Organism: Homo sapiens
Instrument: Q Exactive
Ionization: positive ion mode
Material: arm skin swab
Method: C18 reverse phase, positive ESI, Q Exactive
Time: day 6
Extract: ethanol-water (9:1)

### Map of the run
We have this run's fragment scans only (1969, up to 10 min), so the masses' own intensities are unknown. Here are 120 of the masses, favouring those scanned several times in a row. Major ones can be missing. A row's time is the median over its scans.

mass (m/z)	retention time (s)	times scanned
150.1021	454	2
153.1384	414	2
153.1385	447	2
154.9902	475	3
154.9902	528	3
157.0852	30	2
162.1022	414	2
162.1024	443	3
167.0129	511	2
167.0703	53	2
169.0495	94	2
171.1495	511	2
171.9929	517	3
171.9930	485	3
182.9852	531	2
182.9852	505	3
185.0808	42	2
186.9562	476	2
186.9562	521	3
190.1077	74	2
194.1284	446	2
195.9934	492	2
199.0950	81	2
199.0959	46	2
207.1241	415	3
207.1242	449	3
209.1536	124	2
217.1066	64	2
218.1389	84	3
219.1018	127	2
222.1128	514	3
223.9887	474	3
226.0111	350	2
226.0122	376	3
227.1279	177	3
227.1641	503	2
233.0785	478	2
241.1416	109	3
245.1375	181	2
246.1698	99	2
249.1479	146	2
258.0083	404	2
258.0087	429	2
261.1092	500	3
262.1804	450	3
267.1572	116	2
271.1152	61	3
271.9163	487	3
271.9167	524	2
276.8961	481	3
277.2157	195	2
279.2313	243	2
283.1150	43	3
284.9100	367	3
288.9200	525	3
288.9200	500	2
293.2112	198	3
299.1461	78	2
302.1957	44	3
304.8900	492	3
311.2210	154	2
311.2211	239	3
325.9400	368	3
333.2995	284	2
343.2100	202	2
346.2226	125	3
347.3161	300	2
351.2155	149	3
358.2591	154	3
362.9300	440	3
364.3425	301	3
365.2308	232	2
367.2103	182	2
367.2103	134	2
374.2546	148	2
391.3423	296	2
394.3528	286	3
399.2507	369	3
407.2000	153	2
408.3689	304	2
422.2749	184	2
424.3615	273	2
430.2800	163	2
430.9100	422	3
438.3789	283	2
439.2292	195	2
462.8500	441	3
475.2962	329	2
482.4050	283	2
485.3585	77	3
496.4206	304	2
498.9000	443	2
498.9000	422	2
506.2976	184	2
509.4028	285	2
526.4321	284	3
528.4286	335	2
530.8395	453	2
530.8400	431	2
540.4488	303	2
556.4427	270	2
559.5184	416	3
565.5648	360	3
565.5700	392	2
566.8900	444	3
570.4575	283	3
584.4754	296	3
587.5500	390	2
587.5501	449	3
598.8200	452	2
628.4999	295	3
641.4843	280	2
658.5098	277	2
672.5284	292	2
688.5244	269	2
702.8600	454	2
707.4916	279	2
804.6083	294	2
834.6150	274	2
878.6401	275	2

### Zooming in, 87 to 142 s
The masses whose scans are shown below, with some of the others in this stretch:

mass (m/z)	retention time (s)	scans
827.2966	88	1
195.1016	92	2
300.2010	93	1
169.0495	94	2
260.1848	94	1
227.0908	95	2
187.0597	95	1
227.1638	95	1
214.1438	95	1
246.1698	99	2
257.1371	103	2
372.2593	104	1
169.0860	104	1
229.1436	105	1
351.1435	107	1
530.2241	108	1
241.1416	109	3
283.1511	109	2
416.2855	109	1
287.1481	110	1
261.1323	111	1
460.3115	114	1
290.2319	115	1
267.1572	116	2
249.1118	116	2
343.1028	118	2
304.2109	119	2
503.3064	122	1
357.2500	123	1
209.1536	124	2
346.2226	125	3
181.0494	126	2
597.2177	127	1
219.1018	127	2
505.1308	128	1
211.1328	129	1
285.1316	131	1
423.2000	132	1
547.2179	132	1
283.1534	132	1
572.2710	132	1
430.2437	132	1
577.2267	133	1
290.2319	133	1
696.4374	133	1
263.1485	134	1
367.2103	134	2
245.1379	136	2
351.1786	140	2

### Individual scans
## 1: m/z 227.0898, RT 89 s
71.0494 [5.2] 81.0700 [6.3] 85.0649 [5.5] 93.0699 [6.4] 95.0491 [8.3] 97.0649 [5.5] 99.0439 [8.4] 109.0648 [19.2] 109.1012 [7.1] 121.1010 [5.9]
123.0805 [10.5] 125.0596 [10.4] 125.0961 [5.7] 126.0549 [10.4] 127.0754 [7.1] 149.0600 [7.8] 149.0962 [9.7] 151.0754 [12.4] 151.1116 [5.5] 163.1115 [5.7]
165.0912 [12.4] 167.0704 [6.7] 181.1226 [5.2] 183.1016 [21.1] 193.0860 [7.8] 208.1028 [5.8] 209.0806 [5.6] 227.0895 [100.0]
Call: C9H16NaO5+; most likely C9H16O5 as [M+Na]+. No structure assigned. This ion alone may not settle the call.
Peaks:
  71.0494: C4H7O+
  81.0700: C6H9+
  85.0649: C5H9O+
  93.0699: C7H9+
  95.0491: C6H7O+
  97.0649: C6H9O+
  99.0439: C5H7O2+
  109.0648: C7H9O+
  109.1012: C8H13+
  123.0805: C8H11O+
  125.0596: C7H9O2+
  125.0961: C8H13O+
  127.0754: C7H11O2+
  149.0600: C9H9O2+
  151.0754: C9H11O2+
  167.0704: C9H11O3+
  227.0895: precursor

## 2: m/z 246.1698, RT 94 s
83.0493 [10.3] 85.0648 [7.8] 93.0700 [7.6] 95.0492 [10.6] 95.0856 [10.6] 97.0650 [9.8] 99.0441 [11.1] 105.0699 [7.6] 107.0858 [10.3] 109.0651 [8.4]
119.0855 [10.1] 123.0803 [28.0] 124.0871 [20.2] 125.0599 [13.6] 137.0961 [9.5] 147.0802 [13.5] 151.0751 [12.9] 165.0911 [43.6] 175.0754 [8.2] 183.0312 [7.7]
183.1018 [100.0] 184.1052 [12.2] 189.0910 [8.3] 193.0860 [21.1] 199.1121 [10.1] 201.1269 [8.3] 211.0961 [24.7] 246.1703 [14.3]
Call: C12H24NO4+; most likely C12H20O4 as [M+NH4]+. No structure assigned.
Peaks:
  83.0493: C5H7O+
  85.0648: C5H9O+
  93.0700: C7H9+
  95.0492: C6H7O+
  95.0856: C7H11+
  97.0650: C6H9O+
  99.0441: C5H7O2+
  105.0699: C8H9+
  107.0858: C8H11+
  109.0651: C7H9O+
  119.0855: C9H11+
  123.0803: C8H11O+
  125.0599: C7H9O2+
  137.0961: C9H13O+
  147.0802: C10H11O+
  151.0751: C9H11O2+
  165.0911: C10H13O2+
  183.1018: C10H15O3+
  246.1703: precursor

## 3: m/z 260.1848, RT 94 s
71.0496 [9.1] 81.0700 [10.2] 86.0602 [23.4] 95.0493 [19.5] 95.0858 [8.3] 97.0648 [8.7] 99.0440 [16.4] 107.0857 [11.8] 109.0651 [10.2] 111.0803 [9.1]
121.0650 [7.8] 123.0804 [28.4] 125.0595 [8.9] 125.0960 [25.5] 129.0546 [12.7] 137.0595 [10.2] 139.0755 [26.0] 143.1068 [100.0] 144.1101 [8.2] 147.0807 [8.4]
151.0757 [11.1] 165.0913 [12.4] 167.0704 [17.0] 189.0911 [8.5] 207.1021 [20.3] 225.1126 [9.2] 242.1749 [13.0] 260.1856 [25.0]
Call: Composition C13H26NO4+; not identified further.
Peaks:
  71.0496: C4H7O+
  81.0700: C6H9+
  95.0493: C6H7O+
  95.0858: C7H11+
  97.0648: C6H9O+
  99.0440: C5H7O2+
  107.0857: C8H11+
  109.0651: C7H9O+
  111.0803: C7H11O+
  121.0650: C8H9O+
  123.0804: C8H11O+
  125.0595: C7H9O2+
  125.0960: C8H13O+
  129.0546: C6H9O3+
  137.0595: C8H9O2+
  139.0755: C8H11O2+
  143.1068: C8H15O2+
  147.0807: C10H11O+
  165.0913: C10H13O2+
  242.1749: C13H24NO3+
  260.1856: precursor

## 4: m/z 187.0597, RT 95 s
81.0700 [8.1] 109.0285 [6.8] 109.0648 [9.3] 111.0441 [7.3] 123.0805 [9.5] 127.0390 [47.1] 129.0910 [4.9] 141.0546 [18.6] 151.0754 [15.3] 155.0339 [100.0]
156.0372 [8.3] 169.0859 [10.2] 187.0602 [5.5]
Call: C8H11O5+; most likely C8H10O5 as [M+H]+. No structure assigned.
Structure candidates for C8H10O5 [M+H]+, most likely first:
  5,6-dimethoxybenzene-1,2,4-triol, COc1c(O)cc(O)c(O)c1OC: 0.08
  3,6-dimethoxybenzene-1,2,4-triol, COc1cc(O)c(OC)c(O)c1O (in silico): 0.07
  2,4-dimethoxybenzene-1,3,5-triol, COc1c(O)cc(O)c(OC)c1O: 0.04
  4R-Talactone B, COC(=O)CC1=C(O)C(=O)OC1C: 0.04
  not listed: 0.77
Peaks:
  81.0700: C6H9+
  109.0285: C6H5O2+
  109.0648: C7H9O+
  111.0441: C6H7O2+
  127.0390: C6H7O3+
  141.0546: C7H9O3+
  155.0339: C7H7O4+
  187.0602: precursor

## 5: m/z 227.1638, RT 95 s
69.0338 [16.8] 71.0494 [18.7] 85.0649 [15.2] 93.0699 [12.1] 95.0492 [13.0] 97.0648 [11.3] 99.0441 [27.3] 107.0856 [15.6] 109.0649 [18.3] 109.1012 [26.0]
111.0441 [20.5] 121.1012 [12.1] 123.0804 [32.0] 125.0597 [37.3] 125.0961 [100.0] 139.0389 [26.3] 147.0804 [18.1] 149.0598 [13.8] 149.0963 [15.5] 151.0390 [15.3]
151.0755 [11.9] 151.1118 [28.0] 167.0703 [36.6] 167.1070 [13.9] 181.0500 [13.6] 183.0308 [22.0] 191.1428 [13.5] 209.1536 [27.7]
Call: C13H23O3+; most likely C13H22O3 as [M+H]+. No structure assigned.
Peaks:
  69.0338: C4H5O+
  71.0494: C4H7O+
  85.0649: C5H9O+
  93.0699: C7H9+
  95.0492: C6H7O+
  97.0648: C6H9O+
  99.0441: C5H7O2+
  107.0856: C8H11+
  109.0649: C7H9O+
  109.1012: C8H13+
  111.0441: C6H7O2+
  121.1012: C9H13+
  123.0804: C8H11O+
  125.0597: C7H9O2+
  125.0961: C8H13O+
  147.0804: C10H11O+
  149.0963: C10H13O+
  151.1118: C10H15O+
  167.1070: C10H15O2+
  191.1428: C13H19O+
  209.1536: C13H21O2+

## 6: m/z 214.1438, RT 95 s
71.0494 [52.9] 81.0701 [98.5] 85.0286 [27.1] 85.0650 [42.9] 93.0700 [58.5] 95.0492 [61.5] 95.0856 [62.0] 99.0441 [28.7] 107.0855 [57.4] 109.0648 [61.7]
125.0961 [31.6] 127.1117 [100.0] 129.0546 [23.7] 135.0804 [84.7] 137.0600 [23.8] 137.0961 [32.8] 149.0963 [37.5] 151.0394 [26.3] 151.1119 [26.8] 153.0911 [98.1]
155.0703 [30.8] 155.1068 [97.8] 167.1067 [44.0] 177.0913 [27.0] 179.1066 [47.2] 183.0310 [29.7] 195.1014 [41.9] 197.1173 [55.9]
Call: C11H20NO3+; most likely C11H16O3 as [M+NH4]+. No structure assigned.
Peaks:
  71.0494: C4H7O+
  81.0701: C6H9+
  85.0286: C4H5O2+
  85.0650: C5H9O+
  93.0700: C7H9+
  95.0492: C6H7O+
  95.0856: C7H11+
  99.0441: C5H7O2+
  107.0855: C8H11+
  109.0648: C7H9O+
  125.0961: C8H13O+
  127.1117: C8H15O+
  129.0546: C6H9O3+
  135.0804: C9H11O+
  137.0600: C8H9O2+
  137.0961: C9H13O+
  149.0963: C10H13O+
  151.1119: C10H15O+
  153.0911: C9H13O2+
  155.0703: C8H11O3+
  155.1068: C9H15O2+
  167.1067: C10H15O2+
  179.1066: C11H15O2+
  197.1173: C11H17O3+

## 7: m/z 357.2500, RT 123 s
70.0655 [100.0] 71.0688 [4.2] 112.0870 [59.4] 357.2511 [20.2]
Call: Low-mass fragments fit 70.0655 C4H8N+. Often a marker: 70.0655 (proline immonium); isomers are possible. Tentative formulas, best first: C17H33N4O4+ 0.20.

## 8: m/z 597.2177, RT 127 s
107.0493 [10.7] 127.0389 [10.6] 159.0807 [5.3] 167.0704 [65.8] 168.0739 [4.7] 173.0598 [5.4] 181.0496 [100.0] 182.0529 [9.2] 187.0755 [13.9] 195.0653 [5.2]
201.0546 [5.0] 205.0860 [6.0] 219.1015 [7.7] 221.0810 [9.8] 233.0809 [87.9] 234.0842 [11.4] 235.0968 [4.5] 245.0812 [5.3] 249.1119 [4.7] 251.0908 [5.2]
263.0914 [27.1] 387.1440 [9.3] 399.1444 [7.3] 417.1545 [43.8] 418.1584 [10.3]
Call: Tentatively COc1cc(C(=O)C2COC(c3cc(OC)c(OC4OC(CO)C(O)C(O)C4O)c(OC)c3)C2CO)cc(OC)c1O or a related isomer (C28H36O14, [M+H]+). Likely class: Lignan glycosides.
Peaks:
  107.0493: C7H7O+
  127.0389: C6H7O3+
  159.0807: C11H11O+
  167.0704: C9H11O3+
  173.0598: C11H9O2+
  181.0496: C9H9O4+
  187.0755: C12H11O2+
  195.0653: C10H11O4+
  201.0546: C12H9O3+
  205.0860: C12H13O3+
  219.1015: C13H15O3+
  221.0810: C12H13O4+
  233.0809: C13H13O4+
  235.0968: C13H15O4+
  245.0812: C14H13O4+
  249.1119: C14H17O4+
  251.0908: C13H15O5+
  263.0914: C14H15O5+
  387.1440: C21H23O7+
  399.1444: C22H23O7+
  417.1545: C22H25O8+

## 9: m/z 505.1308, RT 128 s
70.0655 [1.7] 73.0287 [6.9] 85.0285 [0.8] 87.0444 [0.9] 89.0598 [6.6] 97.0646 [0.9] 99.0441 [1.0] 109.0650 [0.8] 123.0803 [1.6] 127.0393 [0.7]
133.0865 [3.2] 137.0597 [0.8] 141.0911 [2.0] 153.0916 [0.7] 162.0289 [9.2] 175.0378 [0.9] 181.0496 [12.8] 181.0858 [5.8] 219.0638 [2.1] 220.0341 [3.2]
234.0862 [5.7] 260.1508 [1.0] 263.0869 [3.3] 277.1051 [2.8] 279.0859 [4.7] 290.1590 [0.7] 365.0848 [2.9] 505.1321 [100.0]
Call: Low-mass fragments fit 141.0911 C8H13O2+, 133.0865 C6H13O3+, 127.0393 C6H7O3+, 109.0650 C7H9O+, 99.0441 C5H7O2+, 89.0598 C4H9O2+, 87.0444 C4H7O2+, 85.0285 C4H5O2+, 73.0287 C3H5O2+, 70.0655 C4H8N+. Often a marker: 133.0865 (polyethylene glycol unit), 89.0598 (polyethylene glycol unit); isomers are possible.

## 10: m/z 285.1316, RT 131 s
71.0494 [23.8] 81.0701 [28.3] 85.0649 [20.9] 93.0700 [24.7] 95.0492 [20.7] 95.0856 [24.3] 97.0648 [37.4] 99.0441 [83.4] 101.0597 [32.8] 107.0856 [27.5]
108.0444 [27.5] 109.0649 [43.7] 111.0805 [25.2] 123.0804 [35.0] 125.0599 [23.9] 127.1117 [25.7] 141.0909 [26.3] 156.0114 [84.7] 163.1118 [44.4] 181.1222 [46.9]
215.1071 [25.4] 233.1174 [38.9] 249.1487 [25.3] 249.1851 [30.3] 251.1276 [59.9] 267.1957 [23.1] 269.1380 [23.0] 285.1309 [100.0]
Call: Low-mass fragments fit 125.0599 C7H9O2+, 109.0649 C7H9O+, 107.0856 C8H11+, 95.0856 C7H11+, 95.0492 C6H7O+, 93.0700 C7H9+, 85.0649 C5H9O+, 81.0701 C6H9+, 71.0494 C4H7O+.

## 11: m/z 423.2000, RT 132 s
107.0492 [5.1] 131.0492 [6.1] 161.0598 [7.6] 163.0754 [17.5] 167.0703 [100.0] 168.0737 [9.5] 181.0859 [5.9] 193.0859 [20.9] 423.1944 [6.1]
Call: [M+H]+ of C22H30O8; best candidate, uncertain: 5,5'-Dimethoxysecoisolariciresinol, COc1cc(CC(CO)C(CO)Cc2cc(OC)c(O)c(OC)c2)cc(OC)c1O. Likely class: Dibenzylbutane lignans.
Structure candidates for C22H30O8 [M+H]+, most likely first:
  5,5'-Dimethoxysecoisolariciresinol, COc1cc(CC(CO)C(CO)Cc2cc(OC)c(O)c(OC)c2)cc(OC)c1O: 0.56
  COc1cc(CC(O)C(O)CC(O)CCc2cc(OC)c(O)c(OC)c2)ccc1O: 0.04
  not listed: 0.40
Peaks:
  107.0492: C7H7O+
  131.0492: C9H7O+
  161.0598: C10H9O2+
  163.0754: C10H11O2+
  167.0703: C9H11O3+
  181.0859: C10H13O3+
  193.0859: C11H13O3+

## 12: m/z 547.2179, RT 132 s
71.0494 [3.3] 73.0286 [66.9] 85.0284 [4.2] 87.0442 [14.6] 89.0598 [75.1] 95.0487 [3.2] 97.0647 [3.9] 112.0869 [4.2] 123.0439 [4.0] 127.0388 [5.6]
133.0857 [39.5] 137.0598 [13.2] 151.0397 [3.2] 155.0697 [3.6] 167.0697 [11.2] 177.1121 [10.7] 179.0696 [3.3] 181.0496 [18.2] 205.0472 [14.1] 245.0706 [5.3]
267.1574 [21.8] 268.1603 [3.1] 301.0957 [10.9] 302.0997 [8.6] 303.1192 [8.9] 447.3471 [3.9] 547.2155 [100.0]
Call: Best ion formula, uncertain: C26H36NaO11+. A better scan would help confirm this.
Peaks:
  71.0494: C4H7O+
  73.0286: C3H5O2+
  85.0284: C4H5O2+
  87.0442: C4H7O2+
  89.0598: C4H9O2+
  95.0487: C6H7O+
  97.0647: C6H9O+
  123.0439: C7H7O2+
  127.0388: C6H7O3+
  133.0857: C6H13O3+
  137.0598: C8H9O2+
  151.0397: C8H7O3+
  155.0697: C8H11O3+
  167.0697: C9H11O3+
  177.1121: C8H17O4+
  179.0696: C10H11O3+
  181.0496: C9H9O4+
  205.0472: C9H10NaO4+
  267.1574: C13H24NaO4+
  302.0997: C13H18O8+•
  303.1192: C15H20NaO5+
  547.2155: precursor

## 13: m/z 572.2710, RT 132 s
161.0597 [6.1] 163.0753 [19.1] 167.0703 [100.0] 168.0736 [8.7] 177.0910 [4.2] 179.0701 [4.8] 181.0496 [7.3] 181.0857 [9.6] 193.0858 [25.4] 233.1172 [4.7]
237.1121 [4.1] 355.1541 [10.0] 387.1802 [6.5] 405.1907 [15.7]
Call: Tentatively Ssioriside, COc1cc(CC(CO)C(COC2OCC(O)C(O)C2O)Cc2cc(OC)c(O)c(OC)c2)cc(OC)c1O or a related isomer (C27H38O12, [M+NH4]+). Likely class: Lignan glycosides.
Peaks:
  161.0597: C10H9O2+
  163.0753: C10H11O2+
  167.0703: C9H11O3+
  177.0910: C11H13O2+
  179.0701: C10H11O3+
  181.0496: C9H9O4+
  181.0857: C10H13O3+
  193.0858: C11H13O3+
  233.1172: C14H17O3+
  237.1121: C13H17O4+
  405.1907: C22H29O7+

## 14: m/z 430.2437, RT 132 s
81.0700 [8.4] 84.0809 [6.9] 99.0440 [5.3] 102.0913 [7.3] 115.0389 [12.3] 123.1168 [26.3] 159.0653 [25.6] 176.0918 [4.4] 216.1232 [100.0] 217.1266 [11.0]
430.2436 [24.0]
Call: [M+H]+ of C21H35NO8, probably COC(=O)CCC(=O)OCCN1C(C)(C)CC(OC(=O)CCC(=O)OC)CC1(C)C. Likely class: Carboxylic acids and derivatives.
Structure candidates for C21H35NO8 [M+H]+, most likely first:
  COC(=O)CCC(=O)OCCN1C(C)(C)CC(OC(=O)CCC(=O)OC)CC1(C)C: 0.78
  not listed: 0.22
Peaks:
  81.0700: C6H9+
  84.0809: C5H10N+ tetrahydropyridinium (piperidine type)
  99.0440: C5H7O2+
  102.0913: C5H12NO+
  115.0389: C5H7O3+ from *C(=O)CCC(=O)OC
  123.1168: C9H15+
  159.0653: C7H11O4+ from *CCOC(=O)CCC(=O)OC
  176.0918: C7H14NO4+
  216.1232: C10H18NO4+
  430.2436: precursor

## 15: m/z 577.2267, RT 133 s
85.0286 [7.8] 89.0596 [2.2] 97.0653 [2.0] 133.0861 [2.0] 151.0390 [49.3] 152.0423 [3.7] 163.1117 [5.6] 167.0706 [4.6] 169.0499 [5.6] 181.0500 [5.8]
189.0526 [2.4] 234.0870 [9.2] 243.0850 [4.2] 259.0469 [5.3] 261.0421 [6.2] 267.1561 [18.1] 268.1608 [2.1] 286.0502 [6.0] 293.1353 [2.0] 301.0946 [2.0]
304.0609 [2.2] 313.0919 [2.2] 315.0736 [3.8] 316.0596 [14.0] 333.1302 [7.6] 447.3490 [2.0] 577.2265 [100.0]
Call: Elutes with scan 13, and together they fit one molecule, C27H38O12, as [M+NH4]+ there and [M+Na]+ here. So this ion is probably C27H38NaO12+.
Structure candidates for C27H38O12 [M+Na]+, most likely first:
  Ssioriside, COc1cc(CC(CO)C(COC2OCC(O)C(O)C2O)Cc2cc(OC)c(O)c(OC)c2)cc(OC)c1O: 0.41
  not listed: 0.59
Peaks:
  85.0286: C4H5O2+
  89.0596: C4H9O2+
  97.0653: C6H9O+
  133.0861: C6H13O3+
  151.0390: C8H7O3+
  163.1117: C11H15O+
  167.0706: C9H11O3+
  169.0499: C8H9O4+
  181.0500: C9H9O4+
  189.0526: C9H10NaO3+
  234.0870: C11H15NaO4+•
  243.0850: C9H16NaO6+
  267.1561: C13H24NaO4+
  293.1353: C14H22NaO5+
  313.0919: C14H17O8+
  316.0596: C16H12O7+•
  333.1302: C16H22NaO6+
  577.2265: precursor

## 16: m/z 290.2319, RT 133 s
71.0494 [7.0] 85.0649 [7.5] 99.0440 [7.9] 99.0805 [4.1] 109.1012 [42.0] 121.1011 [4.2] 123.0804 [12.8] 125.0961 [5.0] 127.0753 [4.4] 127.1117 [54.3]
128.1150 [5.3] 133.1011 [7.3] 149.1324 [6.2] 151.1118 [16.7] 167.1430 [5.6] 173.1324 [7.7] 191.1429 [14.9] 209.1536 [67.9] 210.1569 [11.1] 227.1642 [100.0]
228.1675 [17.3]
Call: C15H32NO4+; most likely C15H28O4 as [M+NH4]+. No structure assigned.
Peaks:
  71.0494: C4H7O+
  85.0649: C5H9O+
  99.0440: C5H7O2+
  99.0805: C6H11O+
  109.1012: C8H13+
  121.1011: C9H13+
  123.0804: C8H11O+
  125.0961: C8H13O+
  127.0753: C7H11O2+
  127.1117: C8H15O+
  133.1011: C10H13+
  149.1324: C11H17+
  151.1118: C10H15O+
  173.1324: C13H17+
  191.1429: C13H19O+
  209.1536: C13H21O2+
  227.1642: C13H23O3+

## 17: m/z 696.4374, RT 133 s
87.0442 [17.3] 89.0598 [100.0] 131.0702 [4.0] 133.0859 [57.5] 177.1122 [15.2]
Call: [M+NH4]+ of C30H62O16, probably HO-PEG15-OH, OCCOCCOCCOCCOCCOCCOCCOCCOCCOCCOCCOCCOCCOCCOCCO. Likely class: Organooxygen compounds.
Structure candidates for C30H62O16 [M+NH4]+, most likely first:
  HO-PEG15-OH, OCCOCCOCCOCCOCCOCCOCCOCCOCCOCCOCCOCCOCCOCCOCCO: 0.89
  not listed: 0.11
Peaks:
  87.0442: C4H7O2+
  89.0598: C4H9O2+ from *CCOCCO
  131.0702: C6H11O3+
  133.0859: C6H13O3+ from *CCOCCOCCO
  177.1122: C8H17O4+ from *CCOCCOCCOCCO

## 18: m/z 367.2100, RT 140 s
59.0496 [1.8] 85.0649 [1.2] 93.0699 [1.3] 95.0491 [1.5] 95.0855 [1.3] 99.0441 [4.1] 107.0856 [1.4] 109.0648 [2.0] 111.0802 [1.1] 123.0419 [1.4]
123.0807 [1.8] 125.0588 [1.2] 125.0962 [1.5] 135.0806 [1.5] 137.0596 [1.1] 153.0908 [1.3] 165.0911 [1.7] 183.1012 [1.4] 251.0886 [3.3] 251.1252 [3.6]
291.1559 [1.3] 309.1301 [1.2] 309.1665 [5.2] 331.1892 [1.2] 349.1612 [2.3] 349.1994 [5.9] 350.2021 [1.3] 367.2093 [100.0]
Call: A weak lead: FA 18:2;O4, C18H32O6, [M+Na]+.
Peaks:
  59.0496: C3H7O+
  85.0649: C5H9O+
  93.0699: C7H9+
  95.0491: C6H7O+
  95.0855: C7H11+
  99.0441: C5H7O2+
  107.0856: C8H11+
  109.0648: C7H9O+
  111.0802: C7H11O+
  123.0419: C5H8NaO2+
  123.0807: C8H11O+
  125.0588: C7H9O2+
  125.0962: C8H13O+
  135.0806: C9H11O+
  137.0596: C8H9O2+
  153.0908: C9H13O2+
  165.0911: C10H13O2+
  183.1012: C10H15O3+
  251.0886: C11H16NaO5+
  251.1252: C12H20NaO4+
  291.1559: C15H24NaO4+
  309.1301: C14H22NaO6+
  309.1665: C15H26NaO5+
  349.1994: C18H30NaO5+
  367.2093: precursor

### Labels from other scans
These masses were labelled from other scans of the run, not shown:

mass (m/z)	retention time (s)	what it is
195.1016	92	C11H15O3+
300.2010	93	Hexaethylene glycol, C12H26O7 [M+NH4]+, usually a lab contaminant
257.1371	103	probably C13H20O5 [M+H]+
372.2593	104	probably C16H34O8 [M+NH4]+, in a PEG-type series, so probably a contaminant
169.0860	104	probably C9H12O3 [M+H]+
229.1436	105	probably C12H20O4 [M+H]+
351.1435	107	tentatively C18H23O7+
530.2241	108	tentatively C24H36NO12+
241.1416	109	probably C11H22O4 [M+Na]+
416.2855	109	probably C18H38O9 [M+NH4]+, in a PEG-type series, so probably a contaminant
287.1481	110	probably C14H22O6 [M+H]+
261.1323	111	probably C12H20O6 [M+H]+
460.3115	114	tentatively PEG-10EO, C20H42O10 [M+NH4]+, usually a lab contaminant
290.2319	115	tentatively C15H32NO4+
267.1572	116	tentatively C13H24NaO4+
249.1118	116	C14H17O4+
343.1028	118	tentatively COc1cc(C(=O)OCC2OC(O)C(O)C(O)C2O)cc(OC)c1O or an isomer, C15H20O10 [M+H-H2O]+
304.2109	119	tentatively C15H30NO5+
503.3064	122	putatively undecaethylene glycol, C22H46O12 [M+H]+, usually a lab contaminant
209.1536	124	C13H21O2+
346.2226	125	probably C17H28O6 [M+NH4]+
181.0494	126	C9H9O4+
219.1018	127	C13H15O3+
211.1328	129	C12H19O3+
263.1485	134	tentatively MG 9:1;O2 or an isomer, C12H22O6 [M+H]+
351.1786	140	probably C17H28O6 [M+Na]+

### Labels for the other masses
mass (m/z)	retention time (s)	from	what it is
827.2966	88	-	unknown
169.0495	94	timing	probably [M+H-H2O]+ of the molecule that gives 187.0597 (C8H10O5)
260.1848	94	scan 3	C13H26NO4+
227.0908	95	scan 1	probably C9H16O5 [M+Na]+
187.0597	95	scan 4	probably C8H10O5 [M+H]+
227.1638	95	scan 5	probably C13H22O3 [M+H]+
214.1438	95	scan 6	probably C11H16O3 [M+NH4]+
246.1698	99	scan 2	probably C12H20O4 [M+NH4]+
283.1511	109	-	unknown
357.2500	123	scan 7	unknown
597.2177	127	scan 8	tentatively COc1cc(C(=O)C2COC(c3cc(OC)c(OC4OC(CO)C(O)C(O)C4O)c(OC)c3)C2CO)cc(OC)c1O or an isomer, C28H36O14 [M+H]+
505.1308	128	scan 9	unknown
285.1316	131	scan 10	unknown
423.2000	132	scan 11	tentatively 5,5'-Dimethoxysecoisolariciresinol, C22H30O8 [M+H]+
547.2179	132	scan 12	tentatively C26H36NaO11+
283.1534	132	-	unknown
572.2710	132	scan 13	tentatively Ssioriside or an isomer, C27H38O12 [M+NH4]+
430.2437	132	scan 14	likely COC(=O)CCC(=O)OCCN1C(C)(C)CC(OC(=O)CCC(=O)OC)CC1(C)C, C21H35NO8 [M+H]+, usually a lab contaminant
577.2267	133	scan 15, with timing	probably [M+Na]+ of the molecule that gives 572.2710 (tentatively Ssioriside or an isomer)
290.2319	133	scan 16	probably C15H28O4 [M+NH4]+
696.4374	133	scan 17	likely HO-PEG15-OH, C30H62O16 [M+NH4]+, usually a lab contaminant
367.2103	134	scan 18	tentatively FA 18:2;O4, C18H32O6 [M+Na]+
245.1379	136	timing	probably [M+H-H2O]+ of the molecule that gives 263.1485 (tentatively MG 9:1;O2 or an isomer)

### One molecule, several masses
- At 95 s, 2 masses probably come from one molecule, C8H10O5: 187.0597 [M+H]+ and 169.0495 [M+H-H2O]+.
- At 132 s, 2 masses probably come from one molecule, tentatively Ssioriside or an isomer (C27H38O12): 572.2710 [M+NH4]+ and 577.2267 [M+Na]+.
- At 134 s, 2 masses probably come from one molecule, tentatively MG 9:1;O2 or an isomer (C12H22O6): 263.1485 [M+H]+ and 245.1379 [M+H-H2O]+.